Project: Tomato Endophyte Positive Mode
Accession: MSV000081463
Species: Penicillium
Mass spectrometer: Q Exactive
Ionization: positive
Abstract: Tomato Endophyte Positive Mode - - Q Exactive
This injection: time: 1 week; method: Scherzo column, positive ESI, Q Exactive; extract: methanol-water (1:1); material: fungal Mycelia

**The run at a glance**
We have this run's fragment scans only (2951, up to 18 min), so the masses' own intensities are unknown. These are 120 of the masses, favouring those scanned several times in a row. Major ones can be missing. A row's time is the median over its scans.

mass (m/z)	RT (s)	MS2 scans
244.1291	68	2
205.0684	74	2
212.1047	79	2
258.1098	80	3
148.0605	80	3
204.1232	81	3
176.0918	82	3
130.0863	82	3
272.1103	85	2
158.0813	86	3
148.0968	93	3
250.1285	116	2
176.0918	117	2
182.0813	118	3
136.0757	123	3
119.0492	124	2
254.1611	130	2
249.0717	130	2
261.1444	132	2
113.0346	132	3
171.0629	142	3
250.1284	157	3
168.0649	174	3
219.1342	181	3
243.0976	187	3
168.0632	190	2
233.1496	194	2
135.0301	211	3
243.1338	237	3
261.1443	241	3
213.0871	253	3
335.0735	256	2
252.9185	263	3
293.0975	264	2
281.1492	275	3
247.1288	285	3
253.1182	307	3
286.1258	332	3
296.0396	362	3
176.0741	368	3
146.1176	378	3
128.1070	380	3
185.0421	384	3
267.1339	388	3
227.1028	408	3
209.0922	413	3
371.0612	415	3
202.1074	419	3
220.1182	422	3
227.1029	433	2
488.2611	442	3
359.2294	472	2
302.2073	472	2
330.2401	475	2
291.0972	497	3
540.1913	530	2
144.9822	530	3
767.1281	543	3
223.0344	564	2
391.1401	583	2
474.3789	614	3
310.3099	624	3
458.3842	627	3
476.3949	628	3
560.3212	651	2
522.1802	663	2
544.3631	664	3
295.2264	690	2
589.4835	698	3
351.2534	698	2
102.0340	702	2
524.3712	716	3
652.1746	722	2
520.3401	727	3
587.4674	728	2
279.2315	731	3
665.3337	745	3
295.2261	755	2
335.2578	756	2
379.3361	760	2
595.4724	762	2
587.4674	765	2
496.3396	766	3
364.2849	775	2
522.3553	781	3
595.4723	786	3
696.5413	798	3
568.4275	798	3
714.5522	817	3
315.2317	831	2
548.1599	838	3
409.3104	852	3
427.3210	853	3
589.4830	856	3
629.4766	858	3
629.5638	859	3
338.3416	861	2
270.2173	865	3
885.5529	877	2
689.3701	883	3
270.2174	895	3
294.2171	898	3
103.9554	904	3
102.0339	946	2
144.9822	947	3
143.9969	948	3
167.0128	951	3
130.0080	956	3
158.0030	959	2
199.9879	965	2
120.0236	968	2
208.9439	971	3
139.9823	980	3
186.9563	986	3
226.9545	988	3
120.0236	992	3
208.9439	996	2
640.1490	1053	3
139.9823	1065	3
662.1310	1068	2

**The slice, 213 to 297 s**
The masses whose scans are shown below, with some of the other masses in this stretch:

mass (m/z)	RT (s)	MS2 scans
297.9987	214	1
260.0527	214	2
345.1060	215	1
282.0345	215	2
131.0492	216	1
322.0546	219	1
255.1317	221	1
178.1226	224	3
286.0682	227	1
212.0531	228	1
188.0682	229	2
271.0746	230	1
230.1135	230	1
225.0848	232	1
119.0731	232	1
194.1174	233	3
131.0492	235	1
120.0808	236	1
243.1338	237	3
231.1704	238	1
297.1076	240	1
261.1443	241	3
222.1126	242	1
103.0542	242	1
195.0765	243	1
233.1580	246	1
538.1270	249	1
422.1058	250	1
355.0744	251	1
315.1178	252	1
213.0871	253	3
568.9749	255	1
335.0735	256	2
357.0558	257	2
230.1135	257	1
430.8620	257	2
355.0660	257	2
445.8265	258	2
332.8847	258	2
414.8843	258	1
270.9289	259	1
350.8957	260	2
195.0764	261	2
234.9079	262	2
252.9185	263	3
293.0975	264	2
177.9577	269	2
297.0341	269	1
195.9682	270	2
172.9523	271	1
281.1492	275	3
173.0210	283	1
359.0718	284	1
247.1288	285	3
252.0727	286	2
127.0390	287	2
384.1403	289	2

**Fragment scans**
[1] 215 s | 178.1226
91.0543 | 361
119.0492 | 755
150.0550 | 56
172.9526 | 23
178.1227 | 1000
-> Ion formula C11H16NO+; adduct and structure open. Estimated probability 1.00.
Chance of each structure for C11H16NO [M]+:
[(E)-2-(4-hydroxyphenyl)ethenyl]-trimethylazanium, C[N+](C)(C)C=Cc1ccc(O)cc1 (12%)
trimethyl(phenacyl)azanium, C[N+](C)(C)CC(=O)c1ccccc1 (10%)
trimethyl-(4-methylbenzoyl)azanium, Cc1ccc(C(=O)[N+](C)(C)C)cc1 (6%)
(2-formylphenyl)methyl-trimethylazanium, C[N+](C)(C)Cc1ccccc1C=O (5%)
not listed (67%)
Annotated peaks:
178.1227 precursor
119.0492 C8H7O+ (loss of C3H9N)
91.0543 C7H7+ (loss of C4H9NO)

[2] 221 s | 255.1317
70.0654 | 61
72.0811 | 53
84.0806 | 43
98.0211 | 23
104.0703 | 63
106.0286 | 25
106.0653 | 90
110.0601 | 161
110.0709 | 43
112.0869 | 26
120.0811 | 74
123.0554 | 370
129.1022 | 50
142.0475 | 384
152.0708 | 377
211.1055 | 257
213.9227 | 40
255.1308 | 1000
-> Tentative composition C10H20N2NaO4+. Estimated probability 0.55. Class: Carboxylic acids and derivatives.
Annotated peaks:
255.1308 precursor
211.1055 C8H16N2NaO3+ (loss of C2H4O)
152.0708 C8H10NO2+
142.0475 C4H9NNaO3+
129.1022 C6H13N2O+
123.0554 C6H7N2O+
120.0811 C8H10N+
110.0601 C6H8NO+
106.0653 C7H8N+
106.0286 C6H4NO+
104.0703 C4H10NO2+
98.0211 C2H5NNaO2+
84.0806 C5H10N+
72.0811 C4H10N+
70.0654 C4H8N+

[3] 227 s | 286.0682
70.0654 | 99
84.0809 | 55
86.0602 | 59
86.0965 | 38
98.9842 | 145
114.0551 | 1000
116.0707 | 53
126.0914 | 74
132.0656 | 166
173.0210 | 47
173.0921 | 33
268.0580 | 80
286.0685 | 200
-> Formula candidates: C8H17NO8P+ 0.86. If C8H17NO8P+: peaks explained: 268.0580 C8H15NO7P+, 173.0210 C3H10O6P+, 132.0656 C5H10NO3+, 126.0914 C7H12NO+, 116.0707 C5H10NO2+, 114.0551 C5H8NO2+, 98.9842 H4O4P+, 86.0602 C4H8NO+, 84.0809 C5H10N+, 70.0654 C4H8N+. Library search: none.

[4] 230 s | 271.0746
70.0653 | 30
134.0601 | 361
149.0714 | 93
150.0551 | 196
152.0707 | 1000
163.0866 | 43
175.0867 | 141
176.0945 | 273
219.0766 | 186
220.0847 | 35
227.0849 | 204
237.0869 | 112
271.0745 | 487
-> Tentatively Cc1ncc(CO)c(C2NC(C(=O)O)CS2)c1O (C11H14N2O4S, [M+H]+). Estimated probability 0.56.
Chance of each structure for C11H14N2O4S [M+H]+:
Cc1ncc(CO)c(C2NC(C(=O)O)CS2)c1O (56%)
Cc1ncc(CO)c(C=NC(CS)C(=O)O)c1O (in silico) (7%)
not listed (37%)
Annotated peaks:
271.0745 precursor
237.0869 C11H13N2O4+ (loss of H2S)
227.0849 C10H15N2O2S+ (loss of CO2)
219.0766 C11H11N2O3+
176.0945 C10H12N2O+•
175.0867 C10H11N2O+ (loss of CH4O3S)
163.0866 C9H11N2O+
152.0707 C8H10NO2+
150.0551 C8H8NO2+
149.0714 C8H9N2O+
134.0601 C8H8NO+

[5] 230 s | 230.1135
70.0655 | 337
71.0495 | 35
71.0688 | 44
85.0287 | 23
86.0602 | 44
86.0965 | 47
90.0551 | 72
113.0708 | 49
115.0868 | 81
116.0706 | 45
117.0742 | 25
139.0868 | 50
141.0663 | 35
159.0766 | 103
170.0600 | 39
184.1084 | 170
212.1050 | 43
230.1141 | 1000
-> Ion formula C9H16N3O4+; adduct and structure open. Estimated probability 0.99.
Annotated peaks:
230.1141 precursor
184.1084 C8H14N3O2+ (loss of CH2O2)
159.0766 C6H11N2O3+ (loss of C3H5NO)
141.0663 C6H9N2O2+ (loss of C3H7NO2)
139.0868 C7H11N2O+ (loss of C2H5NO3)
116.0706 C5H10NO2+
115.0868 C5H11N2O+
113.0708 C5H9N2O+
90.0551 C3H8NO2+
86.0965 C5H12N+
86.0602 C4H8NO+
85.0287 C4H5O2+
71.0495 C4H7O+
70.0655 C4H8N+

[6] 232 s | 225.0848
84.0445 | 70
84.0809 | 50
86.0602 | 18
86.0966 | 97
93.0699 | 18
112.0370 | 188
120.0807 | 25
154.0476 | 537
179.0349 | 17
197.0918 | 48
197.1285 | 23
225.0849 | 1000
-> Ion C8H14N2NaO4+, likely [M+Na]+ of C8H14N2O4; structure open. Estimated probability 0.94.
Chance of each structure for C8H14N2O4 [M+Na]+:
Hydroxyprolyl-Alanine, CC(NC(=O)C1CC(O)CN1)C(=O)O (41%)
2-[[(2S)-2-acetamidopropanoyl]amino]propanoic acid, CC(=O)NC(C)C(=O)NC(C)C(=O)O (4%)
not listed (55%)
Annotated peaks:
225.0849 precursor
154.0476 C5H9NNaO3+ (loss of C3H5NO)
120.0807 C8H10N+
112.0370 C3H7NNaO2+
86.0966 C5H12N+
84.0809 C5H10N+
84.0445 C4H6NO+

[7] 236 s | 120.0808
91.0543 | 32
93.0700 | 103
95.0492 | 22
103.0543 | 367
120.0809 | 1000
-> Ion formula C8H10N+; adduct and structure open. Estimated probability 1.00.
Annotated peaks:
120.0809 precursor
103.0543 C8H7+ (loss of NH3)
93.0700 C7H9+ (loss of HCN)
91.0543 C7H7+ (loss of CH3N)

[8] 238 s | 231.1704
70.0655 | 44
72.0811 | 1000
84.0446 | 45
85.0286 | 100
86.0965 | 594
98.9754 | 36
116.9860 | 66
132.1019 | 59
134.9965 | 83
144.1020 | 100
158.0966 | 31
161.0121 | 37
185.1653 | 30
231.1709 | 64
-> Level 3: C11H22N2O3 | [M+H]+ | ValylIsoleucine or isomer | CCC(C)C(NC(=O)C(N)C(C)C)C(=O)O.
Annotated peaks:
231.1709 precursor
185.1653 C10H21N2O+ (loss of CH2O2)
132.1019 C6H14NO2+ (loss of C5H9NO)
86.0965 C5H12N+
72.0811 C4H10N+
70.0655 C4H8N+

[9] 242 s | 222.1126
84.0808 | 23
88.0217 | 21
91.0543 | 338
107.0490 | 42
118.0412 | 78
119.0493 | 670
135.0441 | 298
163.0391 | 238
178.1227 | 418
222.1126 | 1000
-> Ion formula C12H16NO3+; adduct and structure open. Estimated probability 1.00.
Annotated peaks:
222.1126 precursor
178.1227 C11H16NO+ (loss of CO2)
163.0391 C9H7O3+ (loss of C3H9N)
135.0441 C8H7O2+ (loss of C4H9NO)
119.0493 C8H7O+
118.0412 C8H6O+•
107.0490 C7H7O+
91.0543 C7H7+

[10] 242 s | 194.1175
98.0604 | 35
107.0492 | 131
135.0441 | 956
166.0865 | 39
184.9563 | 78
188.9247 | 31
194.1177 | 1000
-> Ion formula C11H16NO2+; adduct and structure open. Estimated probability 0.99.
Annotated peaks:
194.1177 precursor
166.0865 C9H12NO2+ (loss of C2H4)
135.0441 C8H7O2+ (loss of C3H9N)
107.0492 C7H7O+ (loss of C4H9NO)

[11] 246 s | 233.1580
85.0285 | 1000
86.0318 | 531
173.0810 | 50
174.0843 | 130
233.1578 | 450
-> Ion formula C11H22NO4+; adduct and structure open. The selected precursor is its M+1 isotope peak. Estimated probability 0.98.

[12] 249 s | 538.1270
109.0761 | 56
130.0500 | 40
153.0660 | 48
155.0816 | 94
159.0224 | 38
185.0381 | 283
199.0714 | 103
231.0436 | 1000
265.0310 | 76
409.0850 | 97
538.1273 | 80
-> Ion C18H28N5O10S2+, likely [M+H]+ of C18H27N5O10S2; structure open. Estimated probability 0.93.
Annotated peaks:
538.1273 precursor
409.0850 C13H21N4O7S2+
199.0714 C8H11N2O4+
155.0816 C7H11N2O2+
153.0660 C7H9N2O2+
109.0761 C6H9N2+

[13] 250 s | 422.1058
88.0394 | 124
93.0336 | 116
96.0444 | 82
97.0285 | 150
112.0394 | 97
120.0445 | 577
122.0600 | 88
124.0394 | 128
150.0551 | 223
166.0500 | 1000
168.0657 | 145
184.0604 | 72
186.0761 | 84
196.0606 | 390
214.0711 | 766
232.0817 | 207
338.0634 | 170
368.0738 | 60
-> Level 4: C12H25NO13P+.
Annotated peaks:
368.0738 C12H19NO10P+ (loss of 3 H2O)
338.0634 C11H17NO9P+
232.0817 C9H14NO6+
214.0711 C9H12NO5+
196.0606 C9H10NO4+
186.0761 C8H12NO4+
184.0604 C8H10NO4+
168.0657 C8H10NO3+
166.0500 C8H8NO3+
150.0551 C8H8NO2+
124.0394 C6H6NO2+
122.0600 C7H8NO+
120.0445 C7H6NO+
112.0394 C5H6NO2+
97.0285 C5H5O2+
96.0444 C5H6NO+
93.0336 C6H5O+
88.0394 C3H6NO2+

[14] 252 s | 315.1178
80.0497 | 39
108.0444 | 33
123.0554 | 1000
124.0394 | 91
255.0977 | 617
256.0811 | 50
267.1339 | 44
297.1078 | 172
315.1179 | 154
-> Tentative composition C13H19N2O7+. Estimated probability 0.59.
Annotated peaks:
315.1179 precursor
297.1078 C13H17N2O6+ (loss of H2O)
256.0811 C11H14NO6+ (loss of C2H5NO)
255.0977 C11H15N2O5+ (loss of C2H4O2)
124.0394 C6H6NO2+
123.0554 C6H7N2O+

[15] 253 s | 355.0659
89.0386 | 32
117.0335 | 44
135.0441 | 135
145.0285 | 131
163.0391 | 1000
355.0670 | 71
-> Ion formula C15H15O10+; adduct and structure open. Estimated probability 0.98.
Annotated peaks:
355.0670 precursor
163.0391 C9H7O3+
145.0285 C9H5O2+
135.0441 C8H7O2+
117.0335 C8H5O+

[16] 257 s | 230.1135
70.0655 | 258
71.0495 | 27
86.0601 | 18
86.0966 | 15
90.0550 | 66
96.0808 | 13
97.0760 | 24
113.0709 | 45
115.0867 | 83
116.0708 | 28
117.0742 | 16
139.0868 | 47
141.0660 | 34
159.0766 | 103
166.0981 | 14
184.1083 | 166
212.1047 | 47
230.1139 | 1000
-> Ion formula C9H16N3O4+; adduct and structure open. Estimated probability 0.99.
Annotated peaks:
230.1139 precursor
184.1083 C8H14N3O2+ (loss of CH2O2)
166.0981 C8H12N3O+ (loss of CH2O2 + H2O)
159.0766 C6H11N2O3+ (loss of C3H5NO)
141.0660 C6H9N2O2+ (loss of C3H7NO2)
139.0868 C7H11N2O+ (loss of C2H5NO3)
116.0708 C5H10NO2+
115.0867 C5H11N2O+
113.0709 C5H9N2O+
97.0760 C5H9N2+
96.0808 C6H10N+
90.0550 C3H8NO2+
86.0966 C5H12N+
86.0601 C4H8NO+
71.0495 C4H7O+
70.0655 C4H8N+

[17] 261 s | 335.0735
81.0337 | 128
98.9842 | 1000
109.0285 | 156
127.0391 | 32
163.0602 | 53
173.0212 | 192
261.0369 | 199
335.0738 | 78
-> Ion C9H20O11P+, likely [M+H]+ of C9H19O11P; structure open. Estimated probability 1.00.
Chance of each structure for C9H19O11P [M+H]+:
Glycerylphosphoinositol, O=P(O)(OCC(O)CO)OC1C(O)C(O)C(O)C(O)C1O (39%)
O=P(O)(OCC(O)CO)OC1OC(CO)C(O)C(O)C1O (4%)
O=P(O)(OC(CO)CO)OC1C(O)C(O)C(O)C(O)C1O (in silico) (3%)
not listed (54%)
Annotated peaks:
335.0738 precursor
261.0369 C6H14O9P+ (loss of C3H6O2)
173.0212 C3H10O6P+
163.0602 C6H11O5+
109.0285 C6H5O2+
98.9842 H4O4P+
81.0337 C5H5O+

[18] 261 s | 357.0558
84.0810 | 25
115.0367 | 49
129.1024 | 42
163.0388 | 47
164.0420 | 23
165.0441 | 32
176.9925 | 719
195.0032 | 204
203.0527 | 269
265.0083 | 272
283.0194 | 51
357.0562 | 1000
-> Comes out with scan 17, and the two masses fit one molecule, C9H19O11P, as [M+H]+ there and [M+Na]+ here. That would make the ion C9H19NaO11P+.
Chance of each structure for C9H19O11P [M+Na]+:
Glycerylphosphoinositol, O=P(O)(OCC(O)CO)OC1C(O)C(O)C(O)C(O)C1O (40%)
O=P(O)(OC(CO)CO)OC1C(O)C(O)C(O)C(O)C1O (in silico) (5%)
O=P(O)(OCC(O)CO)OC1OC(CO)C(O)C(O)C1O (4%)
not listed (51%)
Annotated peaks:
357.0562 precursor
283.0194 C6H13NaO9P+ (loss of C3H6O2)
265.0083 C6H11NaO8P+ (loss of C3H8O3)
203.0527 C6H12NaO6+
195.0032 C3H9NaO6P+
176.9925 C3H7NaO5P+
163.0388 C9H7O3+
115.0367 C3H8NaO3+

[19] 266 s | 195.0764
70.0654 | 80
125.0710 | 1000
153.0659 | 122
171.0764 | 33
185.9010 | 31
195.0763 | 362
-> Ion formula C9H11N2O3+; adduct and structure open. Estimated probability 0.98.
Annotated peaks:
195.0763 precursor
153.0659 C7H9N2O2+ (loss of C2H2O)
125.0710 C6H9N2O+ (loss of C3H2O2)
70.0654 C4H8N+

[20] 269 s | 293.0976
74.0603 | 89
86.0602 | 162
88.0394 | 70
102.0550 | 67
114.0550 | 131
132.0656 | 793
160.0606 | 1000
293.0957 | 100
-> EDTA, C10H16N2O8, [M+H]+, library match (level 2). SMILES O=C(O)CN(CCN(CC(=O)O)CC(=O)O)CC(=O)O Stereochemistry is not determined.
Annotated peaks:
293.0957 precursor
160.0606 C6H10NO4+
132.0656 C5H10NO3+
114.0550 C5H8NO2+
102.0550 C4H8NO2+
88.0394 C3H6NO2+
86.0602 C4H8NO+
74.0603 C3H8NO+

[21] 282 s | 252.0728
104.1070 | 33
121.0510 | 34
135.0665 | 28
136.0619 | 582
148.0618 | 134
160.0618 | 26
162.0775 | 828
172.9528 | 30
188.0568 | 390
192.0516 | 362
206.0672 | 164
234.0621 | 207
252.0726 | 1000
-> Ion C9H10N5O4+, likely [M+H]+ of C9H9N5O4; structure open. Estimated probability 1.00.
Chance of each structure for C9H9N5O4 [M+H]+:
2-(9H-purin-6-ylamino)butanedioic acid, O=C(O)CC(Nc1ncnc2[nH]cnc12)C(=O)O (41%)
not listed (59%)
Annotated peaks:
252.0726 precursor
234.0621 C9H8N5O3+ (loss of H2O)
206.0672 C8H8N5O2+ (loss of CH2O2)
192.0516 C7H6N5O2+ (loss of C2H4O2)
188.0568 C8H6N5O+ (loss of CH2O2 + H2O)
162.0775 C7H8N5+ (loss of C2H2O4)
148.0618 C6H6N5+
136.0619 C5H6N5+
121.0510 C5H5N4+

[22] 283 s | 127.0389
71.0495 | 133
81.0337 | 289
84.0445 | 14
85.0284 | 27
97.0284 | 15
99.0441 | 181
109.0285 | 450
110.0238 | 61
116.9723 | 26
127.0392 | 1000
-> Ion formula C6H7O3+; adduct and structure open. Estimated probability 1.00.
Annotated peaks:
127.0392 precursor
109.0285 C6H5O2+ (loss of H2O)
99.0441 C5H7O2+ (loss of CO)
85.0284 C4H5O2+ (loss of C2H2O)
81.0337 C5H5O+ (loss of CH2O2)
71.0495 C4H7O+ (loss of C2O2)

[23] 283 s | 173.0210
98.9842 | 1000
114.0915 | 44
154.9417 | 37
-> Ion C3H10O6P+, likely [M+H]+ of C3H9O6P; structure open. Estimated probability 0.98.
Chance of each structure for C3H9O6P [M+H]+:
Glycerol 3-phosphate, O=P(O)(O)OCC(O)CO (13%)
Glycerol 2-phosphate, O=P(O)(O)OC(CO)CO (13%)
1,1-dihydroxypropan-2-yl dihydrogen phosphate, CC(OP(=O)(O)O)C(O)O (4%)
1,2-dihydroxypropyl dihydrogen phosphate, CC(O)C(O)OP(=O)(O)O (4%)
not listed (66%)
Annotated peaks:
98.9842 H4O4P+ (loss of C3H6O2)

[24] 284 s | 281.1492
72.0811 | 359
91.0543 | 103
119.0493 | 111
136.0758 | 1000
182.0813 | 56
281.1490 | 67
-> Tyrosyl-Valine, C14H20N2O4, [M+H]+, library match (level 2). SMILES C(C)(C)C(NC(=O)C(N)Cc1ccc(O)cc1)C(=O)O A positional isomer or stereoisomer could give the same spectrum.
Annotated peaks:
281.1490 precursor
182.0813 C9H12NO3+ (loss of C5H9NO)
136.0758 C8H10NO+ tyrosine immonium
119.0493 C8H7O+
91.0543 C7H7+ benzyl/tropylium
72.0811 C4H10N+ valine immonium

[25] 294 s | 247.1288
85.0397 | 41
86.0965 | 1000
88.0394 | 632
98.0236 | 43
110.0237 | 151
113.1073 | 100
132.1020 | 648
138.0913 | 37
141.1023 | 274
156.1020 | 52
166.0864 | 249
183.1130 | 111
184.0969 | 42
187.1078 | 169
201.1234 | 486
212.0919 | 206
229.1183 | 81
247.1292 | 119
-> Putatively aspartylleucine (C10H18N2O5, [M+H]+): CC(C)CC(NC(=O)C(N)CC(=O)O)C(=O)O Regioisomers cannot be ruled out by MS2.
Annotated peaks:
247.1292 precursor
229.1183 C10H17N2O4+ (loss of H2O)
212.0919 C10H14NO4+ (loss of H2O + NH3)
201.1234 C9H17N2O3+ (loss of CH2O2)
187.1078 C8H15N2O3+ (loss of C2H4O2)
184.0969 C9H14NO3+ (loss of CH5NO2)
183.1130 C9H15N2O2+ (loss of CH2O2 + H2O)
166.0864 C9H12NO2+
156.1020 C8H14NO2+ (loss of C2H5NO3)
141.1023 C7H13N2O+
132.1020 C6H14NO2+
113.1073 C6H13N2+
110.0237 C5H4NO2+
98.0236 C4H4NO2+
88.0394 C3H6NO2+
86.0965 C5H12N+
85.0397 C3H5N2O+

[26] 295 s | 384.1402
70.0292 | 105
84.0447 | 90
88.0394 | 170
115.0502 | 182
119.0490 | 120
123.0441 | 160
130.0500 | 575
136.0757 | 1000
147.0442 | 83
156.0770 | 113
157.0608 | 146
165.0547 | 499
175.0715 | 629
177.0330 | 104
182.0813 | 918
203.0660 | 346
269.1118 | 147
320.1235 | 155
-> [M+H]+ of C16H21N3O8; a weak lead is Asp-Ser-Tyr, NC(CC(=O)O)C(=O)NC(CO)C(=O)NC(Cc1ccc(O)cc1)C(=O)O or something close to it. Estimated probability 0.53.
Annotated peaks:
320.1235 C15H18N3O5+ (loss of CH2O2 + H2O)
203.0660 C7H11N2O5+
182.0813 C9H12NO3+
175.0715 C6H11N2O4+
165.0547 C9H9O3+
157.0608 C6H9N2O3+
156.0770 C6H10N3O2+
147.0442 C9H7O2+
136.0757 C8H10NO+
130.0500 C5H8NO3+
123.0441 C7H7O2+
119.0490 C8H7O+
115.0502 C4H7N2O2+
88.0394 C3H6NO2+
84.0447 C4H6NO+
70.0292 C3H4NO+

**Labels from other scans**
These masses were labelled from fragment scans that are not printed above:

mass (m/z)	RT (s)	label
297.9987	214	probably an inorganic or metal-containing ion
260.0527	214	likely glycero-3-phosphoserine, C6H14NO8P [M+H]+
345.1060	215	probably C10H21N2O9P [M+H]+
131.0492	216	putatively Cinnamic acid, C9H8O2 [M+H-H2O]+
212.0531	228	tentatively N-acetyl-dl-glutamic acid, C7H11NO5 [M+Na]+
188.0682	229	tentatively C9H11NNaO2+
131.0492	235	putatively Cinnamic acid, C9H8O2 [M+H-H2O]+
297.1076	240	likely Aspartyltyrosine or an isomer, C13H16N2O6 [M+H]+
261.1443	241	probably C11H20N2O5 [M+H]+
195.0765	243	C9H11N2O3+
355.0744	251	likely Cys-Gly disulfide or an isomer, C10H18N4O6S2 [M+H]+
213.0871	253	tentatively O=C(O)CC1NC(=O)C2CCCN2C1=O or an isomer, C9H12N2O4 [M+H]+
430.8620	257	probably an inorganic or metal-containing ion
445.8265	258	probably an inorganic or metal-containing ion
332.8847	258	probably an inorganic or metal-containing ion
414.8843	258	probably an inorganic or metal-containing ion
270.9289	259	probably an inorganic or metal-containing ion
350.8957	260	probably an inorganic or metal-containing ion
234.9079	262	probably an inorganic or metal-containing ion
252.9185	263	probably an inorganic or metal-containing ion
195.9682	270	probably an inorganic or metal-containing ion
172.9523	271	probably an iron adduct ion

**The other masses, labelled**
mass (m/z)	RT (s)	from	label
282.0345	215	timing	probably [M+Na]+ of the molecule that gives 260.0527 (likely glycero-3-phosphoserine)
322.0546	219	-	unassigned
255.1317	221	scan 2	tentatively C10H20N2NaO4+
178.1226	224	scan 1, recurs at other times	C11H16NO+ (perhaps background, or a peak's tail)
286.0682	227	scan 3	unassigned
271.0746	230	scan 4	tentatively Cc1ncc(CO)c(C2NC(C(=O)O)CS2)c1O, C11H14N2O4S [M+H]+
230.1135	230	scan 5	C9H16N3O4+
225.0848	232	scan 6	probably C8H14N2O4 [M+Na]+
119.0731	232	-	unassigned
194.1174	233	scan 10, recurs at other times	C11H16NO2+ (perhaps background, or a peak's tail)
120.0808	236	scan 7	C8H10N+
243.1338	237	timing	probably [M+H-H2O]+ of the molecule that gives 261.1443 (C11H20N2O5)
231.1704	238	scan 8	tentatively ValylIsoleucine or an isomer, C11H22N2O3 [M+H]+
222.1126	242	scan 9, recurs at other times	C12H16NO3+ (perhaps background, or a peak's tail)
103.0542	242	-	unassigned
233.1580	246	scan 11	perhaps an isotope peak of C11H22NO4+
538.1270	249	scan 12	probably C18H27N5O10S2 [M+H]+
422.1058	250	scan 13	C12H25NO13P+
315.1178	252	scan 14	tentatively C13H19N2O7+
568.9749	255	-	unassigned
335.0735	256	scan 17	probably C9H19O11P [M+H]+
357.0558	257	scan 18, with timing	probably [M+Na]+ of the molecule that gives 335.0735 (C9H19O11P)
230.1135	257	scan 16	C9H16N3O4+
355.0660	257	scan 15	C15H15O10+
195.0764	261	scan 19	C9H11N2O3+
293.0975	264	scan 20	putatively EDTA, C10H16N2O8 [M+H]+, usually a lab contaminant
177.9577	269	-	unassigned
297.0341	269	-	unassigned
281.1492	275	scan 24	putatively Tyrosyl-Valine, C14H20N2O4 [M+H]+
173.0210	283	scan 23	probably C3H9O6P [M+H]+
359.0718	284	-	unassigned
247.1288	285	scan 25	putatively aspartylleucine or an isomer, C10H18N2O5 [M+H]+
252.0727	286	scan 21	probably C9H9N5O4 [M+H]+
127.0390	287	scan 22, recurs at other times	C6H7O3+ (perhaps background, or a peak's tail)
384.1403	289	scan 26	tentatively Asp-Ser-Tyr or an isomer, C16H21N3O8 [M+H]+

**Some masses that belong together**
- At 214 s, 2 masses probably come from one molecule, likely glycero-3-phosphoserine (C6H14NO8P): 260.0527 [M+H]+ and 282.0345 [M+Na]+.
- At 241 s, 2 masses probably come from one molecule, C11H20N2O5: 261.1443 [M+H]+ and 243.1338 [M+H-H2O]+.
- At 256 s, 2 masses probably come from one molecule, C9H19O11P: 335.0735 [M+H]+ and 357.0558 [M+Na]+.